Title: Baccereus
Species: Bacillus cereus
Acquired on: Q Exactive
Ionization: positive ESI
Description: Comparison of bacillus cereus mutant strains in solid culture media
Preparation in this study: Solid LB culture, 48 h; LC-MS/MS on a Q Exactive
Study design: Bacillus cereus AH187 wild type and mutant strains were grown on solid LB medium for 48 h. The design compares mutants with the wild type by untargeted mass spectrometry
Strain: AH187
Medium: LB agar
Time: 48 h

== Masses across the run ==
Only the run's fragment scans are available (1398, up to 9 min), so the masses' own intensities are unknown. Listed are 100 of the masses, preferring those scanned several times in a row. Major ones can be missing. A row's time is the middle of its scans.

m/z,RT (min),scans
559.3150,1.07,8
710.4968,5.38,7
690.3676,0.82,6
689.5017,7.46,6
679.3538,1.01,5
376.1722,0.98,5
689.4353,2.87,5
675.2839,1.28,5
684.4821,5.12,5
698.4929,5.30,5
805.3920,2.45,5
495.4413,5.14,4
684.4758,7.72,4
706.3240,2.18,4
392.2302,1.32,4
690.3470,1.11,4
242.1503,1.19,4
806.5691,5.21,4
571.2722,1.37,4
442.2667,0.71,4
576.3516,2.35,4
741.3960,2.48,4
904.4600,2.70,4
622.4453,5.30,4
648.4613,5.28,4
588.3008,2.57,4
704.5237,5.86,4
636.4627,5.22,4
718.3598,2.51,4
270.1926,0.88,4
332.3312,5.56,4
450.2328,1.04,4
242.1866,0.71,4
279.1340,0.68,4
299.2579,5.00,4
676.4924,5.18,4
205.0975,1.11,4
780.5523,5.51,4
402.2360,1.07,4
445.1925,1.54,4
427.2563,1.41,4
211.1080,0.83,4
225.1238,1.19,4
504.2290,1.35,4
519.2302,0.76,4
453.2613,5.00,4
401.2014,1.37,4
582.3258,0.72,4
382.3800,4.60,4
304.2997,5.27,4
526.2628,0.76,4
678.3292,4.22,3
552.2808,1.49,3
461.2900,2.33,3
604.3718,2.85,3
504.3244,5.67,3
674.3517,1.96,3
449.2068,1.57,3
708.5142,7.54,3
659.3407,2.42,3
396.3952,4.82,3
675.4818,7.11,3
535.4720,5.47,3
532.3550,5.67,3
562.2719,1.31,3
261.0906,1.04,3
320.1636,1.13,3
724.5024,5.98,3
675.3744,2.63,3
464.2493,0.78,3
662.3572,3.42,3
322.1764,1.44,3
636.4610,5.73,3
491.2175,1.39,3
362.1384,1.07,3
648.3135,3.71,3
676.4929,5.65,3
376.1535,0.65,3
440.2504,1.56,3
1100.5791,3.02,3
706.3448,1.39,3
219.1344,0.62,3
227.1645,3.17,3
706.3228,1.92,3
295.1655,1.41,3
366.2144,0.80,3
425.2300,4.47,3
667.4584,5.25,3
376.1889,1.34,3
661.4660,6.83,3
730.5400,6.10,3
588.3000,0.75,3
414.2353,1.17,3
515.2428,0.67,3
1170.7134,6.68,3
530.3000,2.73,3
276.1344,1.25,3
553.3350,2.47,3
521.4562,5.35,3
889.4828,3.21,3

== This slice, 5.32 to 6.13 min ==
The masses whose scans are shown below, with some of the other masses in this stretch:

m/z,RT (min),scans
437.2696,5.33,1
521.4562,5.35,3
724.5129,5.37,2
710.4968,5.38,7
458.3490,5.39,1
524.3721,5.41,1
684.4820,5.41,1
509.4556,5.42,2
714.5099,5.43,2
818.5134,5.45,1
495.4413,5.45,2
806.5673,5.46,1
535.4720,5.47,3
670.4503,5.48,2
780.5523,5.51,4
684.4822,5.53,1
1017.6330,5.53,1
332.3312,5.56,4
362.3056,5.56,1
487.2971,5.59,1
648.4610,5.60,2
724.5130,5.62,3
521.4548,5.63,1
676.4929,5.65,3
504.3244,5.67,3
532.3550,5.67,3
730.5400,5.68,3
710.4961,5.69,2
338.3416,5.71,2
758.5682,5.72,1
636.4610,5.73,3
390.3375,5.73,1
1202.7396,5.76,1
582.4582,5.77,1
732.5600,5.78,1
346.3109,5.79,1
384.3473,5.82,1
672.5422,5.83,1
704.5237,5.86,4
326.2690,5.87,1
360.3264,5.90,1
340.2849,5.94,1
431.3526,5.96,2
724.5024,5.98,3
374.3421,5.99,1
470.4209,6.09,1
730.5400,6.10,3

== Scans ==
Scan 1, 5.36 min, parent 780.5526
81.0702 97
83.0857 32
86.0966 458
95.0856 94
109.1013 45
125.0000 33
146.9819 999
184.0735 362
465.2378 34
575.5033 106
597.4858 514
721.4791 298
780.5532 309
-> C42H80NNaO8P+; most likely C42H80NO8P as [M+Na]+. No structure assigned. Confidence 0.99.
Peaks:
  81.0702 C6H9+
  86.0966 C5H12N+
  95.0856 C7H11+
  109.1013 C8H13+
  146.9819 C2H5NaO4P+
  721.4791 C39H71NaO8P+ (loss of C3H9N)
  780.5532 C42H80NNaO8P+ (precursor)

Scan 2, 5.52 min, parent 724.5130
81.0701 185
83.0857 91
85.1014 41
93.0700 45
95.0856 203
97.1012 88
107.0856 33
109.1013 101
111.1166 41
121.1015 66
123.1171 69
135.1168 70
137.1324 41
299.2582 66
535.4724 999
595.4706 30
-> Lipid: PG 31:1 (C37H71O10P, [M+NH4]+).
Peaks:
  81.0701 C6H9+
  83.0857 C6H11+
  85.1014 C6H13+
  93.0700 C7H9+
  95.0856 C7H11+
  97.1012 C7H13+
  109.1013 C8H13+
  111.1166 C8H15+
  121.1015 C9H13+
  123.1171 C9H15+
  135.1168 C10H15+
  137.1324 C10H17+
  299.2582 C18H35O3+
  535.4724 C34H63O4+

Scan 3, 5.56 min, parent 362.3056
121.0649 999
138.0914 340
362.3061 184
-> Composition C23H40NO2+; not identified further. Confidence 1.00. Likely class: Phenols.
Peaks:
  121.0649 C8H9O+
  138.0914 C8H12NO+
  362.3061 C23H40NO2+ (precursor)

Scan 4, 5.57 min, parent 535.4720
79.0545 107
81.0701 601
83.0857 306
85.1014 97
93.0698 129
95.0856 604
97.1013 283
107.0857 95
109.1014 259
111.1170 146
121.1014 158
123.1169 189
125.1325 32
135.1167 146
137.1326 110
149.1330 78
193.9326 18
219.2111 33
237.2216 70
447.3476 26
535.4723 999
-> Ion formula probably C34H63O4+.
Peaks:
  79.0545 C6H7+
  81.0701 C6H9+
  83.0857 C6H11+
  85.1014 C6H13+
  93.0698 C7H9+
  95.0856 C7H11+
  97.1013 C7H13+
  107.0857 C8H11+
  109.1014 C8H13+
  111.1170 C8H15+
  121.1014 C9H13+
  123.1169 C9H15+
  125.1325 C9H17+
  135.1167 C10H15+
  137.1326 C10H17+
  149.1330 C11H17+
  219.2111 C16H27+
  237.2216 C16H29O+
  535.4723 C34H63O4+ (precursor)

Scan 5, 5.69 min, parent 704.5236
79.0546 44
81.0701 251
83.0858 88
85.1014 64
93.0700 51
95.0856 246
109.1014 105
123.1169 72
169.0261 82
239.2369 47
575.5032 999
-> Composition C38H75NO8P+; not identified further. Confidence 1.00.
Peaks:
  79.0546 C6H7+
  81.0701 C6H9+
  83.0858 C6H11+
  85.1014 C6H13+
  93.0700 C7H9+
  95.0856 C7H11+
  109.1014 C8H13+
  123.1169 C9H15+
  169.0261 C4H10O5P+
  239.2369 C16H31O+
  575.5032 C37H67O4+

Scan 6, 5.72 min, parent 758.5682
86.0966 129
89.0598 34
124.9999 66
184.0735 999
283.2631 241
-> Lipid: PC 34:2 (C42H80NO8P, [M+H]+).
Peaks:
  86.0966 C5H12N+
  124.9999 C2H6O4P+
  184.0735 C5H15NO4P+
  283.2631 C18H35O2+

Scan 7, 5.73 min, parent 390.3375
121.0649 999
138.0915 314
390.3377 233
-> C25H44NO2+; most likely C25H43NO2 as [M+H]+. No structure assigned. Confidence 0.99.
Peaks:
  121.0649 C8H9O+
  138.0915 C8H12NO+
  390.3377 C25H44NO2+ (precursor)

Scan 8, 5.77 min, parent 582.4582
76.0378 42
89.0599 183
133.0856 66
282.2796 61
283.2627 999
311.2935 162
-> Likely CCCCCCCCCCCCCCCC(=O)OCCOCCOCCOCCOCCOCCOCCO or a close isomer (C30H60O9, [M+NH4]+). Confidence 0.71.
Peaks:
  89.0599 C4H9O2+
  133.0856 C6H13O3+
  282.2796 C18H36NO+
  283.2627 C18H35O2+
  311.2935 C20H39O2+

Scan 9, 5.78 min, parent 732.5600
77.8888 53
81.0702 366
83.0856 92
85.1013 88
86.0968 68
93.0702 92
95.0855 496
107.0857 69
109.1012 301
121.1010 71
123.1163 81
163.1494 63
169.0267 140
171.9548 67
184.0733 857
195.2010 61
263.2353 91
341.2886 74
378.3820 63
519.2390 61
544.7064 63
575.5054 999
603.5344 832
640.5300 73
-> Low-mass fragments fit 123.1163 C9H15+, 121.1010 C9H13+, 109.1012 C8H13+, 107.0857 C8H11+, 95.0855 C7H11+, 93.0702 C7H9+, 86.0968 C5H12N+, 85.1013 C6H13+, 83.0856 C6H11+, 81.0702 C6H9+. No formula scored well. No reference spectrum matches.

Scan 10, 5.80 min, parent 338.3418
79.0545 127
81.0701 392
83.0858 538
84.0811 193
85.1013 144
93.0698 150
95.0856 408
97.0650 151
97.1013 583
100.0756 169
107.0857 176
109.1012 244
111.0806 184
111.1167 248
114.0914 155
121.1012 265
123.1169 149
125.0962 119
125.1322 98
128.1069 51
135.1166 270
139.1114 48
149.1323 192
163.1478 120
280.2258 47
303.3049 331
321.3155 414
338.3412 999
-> Composition C22H44NO+; not identified further. Confidence 1.00.
Peaks:
  79.0545 C6H7+
  81.0701 C6H9+
  83.0858 C6H11+
  84.0811 C5H10N+
  85.1013 C6H13+
  93.0698 C7H9+
  95.0856 C7H11+
  97.0650 C6H9O+
  97.1013 C7H13+
  100.0756 C5H10NO+
  107.0857 C8H11+
  109.1012 C8H13+
  111.0806 C7H11O+
  111.1167 C8H15+
  114.0914 C6H12NO+
  121.1012 C9H13+
  123.1169 C9H15+
  125.0962 C8H13O+
  125.1322 C9H17+
  128.1069 C7H14NO+
  135.1166 C10H15+
  139.1114 C9H15O+ (loss of C13H29N)
  149.1323 C11H17+
  163.1478 C12H19+
  303.3049 C22H39+ (loss of H2O + NH3)
  321.3155 C22H41O+ (loss of NH3)
  338.3412 C22H44NO+ (precursor)

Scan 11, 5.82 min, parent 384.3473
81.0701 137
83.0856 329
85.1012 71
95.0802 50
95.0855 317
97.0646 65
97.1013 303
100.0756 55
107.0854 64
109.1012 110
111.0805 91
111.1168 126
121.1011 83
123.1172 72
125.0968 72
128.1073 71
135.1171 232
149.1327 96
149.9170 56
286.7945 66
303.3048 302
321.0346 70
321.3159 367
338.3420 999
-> C23H46NO3+; most likely C23H45NO3 as [M+H]+. No structure assigned. Confidence 0.95.
Candidates for C23H45NO3 [M+H]+, with the chance of each:
  23-amino-23-oxotricosanoic acid, NC(=O)CCCCCCCCCCCCCCCCCCCCCC(=O)O (14%)
  other (86%)
Peaks:
  81.0701 C6H9+
  83.0856 C6H11+
  85.1012 C6H13+
  95.0855 C7H11+
  97.0646 C6H9O+
  97.1013 C7H13+
  100.0756 C5H10NO+
  107.0854 C8H11+
  109.1012 C8H13+
  111.0805 C7H11O+
  111.1168 C8H15+
  121.1011 C9H13+
  123.1172 C9H15+
  125.0968 C8H13O+
  128.1073 C7H14NO+
  135.1171 C10H15+
  149.1327 C11H17+
  303.3048 C22H39+
  321.3159 C22H41O+ (loss of CH5NO2)
  338.3420 C22H44NO+ (loss of CH2O2)

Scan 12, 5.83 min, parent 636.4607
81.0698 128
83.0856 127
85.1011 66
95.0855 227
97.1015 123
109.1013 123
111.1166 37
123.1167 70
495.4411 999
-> Lipid: PE 28:0 (C33H66NO8P, [M+H]+).
Peaks:
  81.0698 C6H9+
  83.0856 C6H11+
  85.1011 C6H13+
  95.0855 C7H11+
  97.1015 C7H13+
  109.1013 C8H13+
  123.1167 C9H15+
  495.4411 C31H59O4+ (loss of C2H8NO4P)

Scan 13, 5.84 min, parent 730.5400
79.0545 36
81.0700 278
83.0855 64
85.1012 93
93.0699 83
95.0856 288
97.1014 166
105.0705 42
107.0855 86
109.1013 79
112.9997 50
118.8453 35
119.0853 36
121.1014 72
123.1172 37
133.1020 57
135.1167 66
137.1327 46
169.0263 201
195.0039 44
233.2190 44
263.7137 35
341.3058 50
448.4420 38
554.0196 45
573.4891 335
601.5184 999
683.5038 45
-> Ion formula probably C40H77NO8P+. Confidence 0.55.
Peaks:
  81.0700 C6H9+
  83.0855 C6H11+
  85.1012 C6H13+
  93.0699 C7H9+
  95.0856 C7H11+
  97.1014 C7H13+
  105.0705 C8H9+
  107.0855 C8H11+
  109.1013 C8H13+
  112.9997 CH6O4P+
  121.1014 C9H13+
  133.1020 C10H13+
  135.1167 C10H15+
  137.1327 C10H17+
  169.0263 C4H10O5P+
  341.3058 C21H41O3+
  573.4891 C37H65O4+
  601.5184 C39H69O4+
  683.5038 C39H72O7P+ (loss of CH5NO)

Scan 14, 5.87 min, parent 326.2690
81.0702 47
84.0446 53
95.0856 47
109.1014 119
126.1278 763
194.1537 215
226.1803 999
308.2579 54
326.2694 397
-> C19H36NO3+; most likely C19H35NO3 as [M+H]+. No structure assigned. Confidence 0.89.
Peaks:
  81.0702 C6H9+
  84.0446 C4H6NO+
  95.0856 C7H11+
  109.1014 C8H13+
  126.1278 C8H16N+
  194.1537 C12H20NO+ (loss of C7H16O2)
  226.1803 C13H24NO2+ (loss of C6H12O)
  308.2579 C19H34NO2+ (loss of H2O)
  326.2694 C19H36NO3+ (precursor)

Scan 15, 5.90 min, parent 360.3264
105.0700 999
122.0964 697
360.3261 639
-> C24H42NO+; most likely C24H41NO as [M+H]+. No structure assigned. Confidence 1.00.
Peaks:
  105.0700 C8H9+
  122.0964 C8H12N+
  360.3261 C24H42NO+ (precursor)

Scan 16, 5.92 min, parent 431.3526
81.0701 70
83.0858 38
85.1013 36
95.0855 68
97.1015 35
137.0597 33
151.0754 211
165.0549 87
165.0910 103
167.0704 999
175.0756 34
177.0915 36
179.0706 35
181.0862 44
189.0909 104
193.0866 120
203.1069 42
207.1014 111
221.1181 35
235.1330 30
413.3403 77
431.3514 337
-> Composition C28H47O3+; not identified further. Confidence 0.99.
Peaks:
  81.0701 C6H9+
  95.0855 C7H11+
  151.0754 C9H11O2+
  165.0549 C9H9O3+
  165.0910 C10H13O2+
  167.0704 C9H11O3+
  181.0862 C10H13O3+
  189.0909 C12H13O2+
  193.0866 C11H13O3+
  203.1069 C13H15O2+
  207.1014 C12H15O3+
  413.3403 C28H45O2+ (loss of H2O)
  431.3514 C28H47O3+ (precursor)

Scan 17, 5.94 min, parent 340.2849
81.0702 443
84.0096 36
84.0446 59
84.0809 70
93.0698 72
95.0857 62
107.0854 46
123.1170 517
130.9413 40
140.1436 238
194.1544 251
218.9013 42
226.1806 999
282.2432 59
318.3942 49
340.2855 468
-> Composition C20H38NO3+; not identified further. Confidence 1.00.
Peaks:
  81.0702 C6H9+
  84.0446 C4H6NO+
  84.0809 C5H10N+
  93.0698 C7H9+
  95.0857 C7H11+
  107.0854 C8H11+
  123.1170 C9H15+
  140.1436 C9H18N+
  194.1544 C12H20NO+ (loss of C8H18O2)
  226.1806 C13H24NO2+ (loss of C7H14O)
  282.2432 C17H32NO2+ (loss of C3H6O)
  340.2855 C20H38NO3+ (precursor)

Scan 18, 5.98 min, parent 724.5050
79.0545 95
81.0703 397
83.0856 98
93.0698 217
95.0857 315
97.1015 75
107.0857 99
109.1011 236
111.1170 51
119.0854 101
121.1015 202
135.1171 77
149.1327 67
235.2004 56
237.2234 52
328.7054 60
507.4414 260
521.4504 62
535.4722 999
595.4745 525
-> Low-mass fragments fit 149.1327 C11H17+, 135.1171 C10H15+, 121.1015 C9H13+, 119.0854 C9H11+, 111.1170 C8H15+, 109.1011 C8H13+, 107.0857 C8H11+, 97.1015 C7H13+, 95.0857 C7H11+, 93.0698 C7H9+, 83.0856 C6H11+, 81.0703 C6H9+, 79.0545 C6H7+. No formula scored well. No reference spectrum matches.

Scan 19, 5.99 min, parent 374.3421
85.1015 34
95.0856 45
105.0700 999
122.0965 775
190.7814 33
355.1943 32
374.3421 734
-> C25H44NO+; most likely C25H43NO as [M+H]+. No structure assigned. Confidence 0.98.
Peaks:
  95.0856 C7H11+
  105.0700 C8H9+
  122.0965 C8H12N+
  374.3421 C25H44NO+ (precursor)

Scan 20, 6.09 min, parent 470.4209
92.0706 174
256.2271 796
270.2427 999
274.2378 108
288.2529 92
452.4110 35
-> Composition C28H56NO4+; not identified further. Confidence 1.00.
Peaks:
  92.0706 C3H10NO2+
  256.2271 C15H30NO2+
  270.2427 C16H32NO2+
  274.2378 C15H32NO3+ (loss of C13H24O)
  288.2529 C16H34NO3+ (loss of C12H22O)

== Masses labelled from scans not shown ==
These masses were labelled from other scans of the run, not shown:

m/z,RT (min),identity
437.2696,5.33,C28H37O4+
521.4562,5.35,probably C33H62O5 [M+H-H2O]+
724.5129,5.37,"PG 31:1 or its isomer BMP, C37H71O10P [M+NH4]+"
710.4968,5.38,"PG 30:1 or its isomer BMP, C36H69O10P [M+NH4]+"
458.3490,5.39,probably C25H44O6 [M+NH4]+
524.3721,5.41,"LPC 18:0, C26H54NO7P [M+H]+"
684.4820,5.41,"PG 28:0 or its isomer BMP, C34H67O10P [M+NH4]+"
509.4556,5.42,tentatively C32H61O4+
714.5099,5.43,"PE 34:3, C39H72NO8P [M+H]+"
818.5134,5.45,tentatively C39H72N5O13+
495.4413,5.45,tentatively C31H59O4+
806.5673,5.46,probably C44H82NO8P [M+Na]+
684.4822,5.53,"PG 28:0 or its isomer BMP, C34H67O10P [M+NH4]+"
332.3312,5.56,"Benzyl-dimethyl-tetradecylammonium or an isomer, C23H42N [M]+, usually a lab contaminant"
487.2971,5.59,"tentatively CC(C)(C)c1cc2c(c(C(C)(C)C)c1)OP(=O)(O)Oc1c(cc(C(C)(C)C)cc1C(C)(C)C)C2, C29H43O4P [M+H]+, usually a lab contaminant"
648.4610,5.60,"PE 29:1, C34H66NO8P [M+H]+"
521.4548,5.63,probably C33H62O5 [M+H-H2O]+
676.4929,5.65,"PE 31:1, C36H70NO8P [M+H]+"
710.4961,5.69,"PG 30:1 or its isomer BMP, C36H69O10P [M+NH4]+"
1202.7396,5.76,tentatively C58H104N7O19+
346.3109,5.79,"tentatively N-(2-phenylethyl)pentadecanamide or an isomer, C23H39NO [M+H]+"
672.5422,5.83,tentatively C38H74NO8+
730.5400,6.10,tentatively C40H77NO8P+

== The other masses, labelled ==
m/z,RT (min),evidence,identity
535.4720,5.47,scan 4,tentatively C34H63O4+
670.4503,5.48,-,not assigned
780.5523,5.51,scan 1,probably C42H80NO8P [M+Na]+
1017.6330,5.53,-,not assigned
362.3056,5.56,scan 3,C23H40NO2+
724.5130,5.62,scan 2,"PG 31:1 or its isomer BMP, C37H71O10P [M+NH4]+"
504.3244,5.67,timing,"probably [M+NH4]+ of the molecule that gives 487.2971 (C29H43O4P), usually a lab contaminant"
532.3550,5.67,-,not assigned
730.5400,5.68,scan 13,tentatively C40H77NO8P+
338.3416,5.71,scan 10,C22H44NO+
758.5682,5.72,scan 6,"PC 34:2, C42H80NO8P [M+H]+"
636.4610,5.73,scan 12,"PE 28:0, C33H66NO8P [M+H]+"
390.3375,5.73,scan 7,probably C25H43NO2 [M+H]+
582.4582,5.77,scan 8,"likely CCCCCCCCCCCCCCCC(=O)OCCOCCOCCOCCOCCOCCOCCO or an isomer, C30H60O9 [M+NH4]+, usually a lab contaminant"
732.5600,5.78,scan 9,not assigned
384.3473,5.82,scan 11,probably C23H45NO3 [M+H]+
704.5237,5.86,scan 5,C38H75NO8P+
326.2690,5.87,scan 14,probably C19H35NO3 [M+H]+
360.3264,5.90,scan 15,probably C24H41NO [M+H]+
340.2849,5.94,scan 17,C20H38NO3+
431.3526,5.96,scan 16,C28H47O3+
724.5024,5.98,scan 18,not assigned
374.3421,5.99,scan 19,probably C25H43NO [M+H]+
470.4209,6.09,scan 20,C28H56NO4+

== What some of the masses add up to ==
- At 5.59 min, 2 masses probably come from one molecule, tentatively CC(C)(C)c1cc2c(c(C(C)(C)C)c1)OP(=O)(O)Oc1c(cc(C(C)(C)C)cc1C(C)(C)C)C2 (C29H43O4P), usually a lab contaminant: 487.2971 [M+H]+ and 504.3244 [M+NH4]+.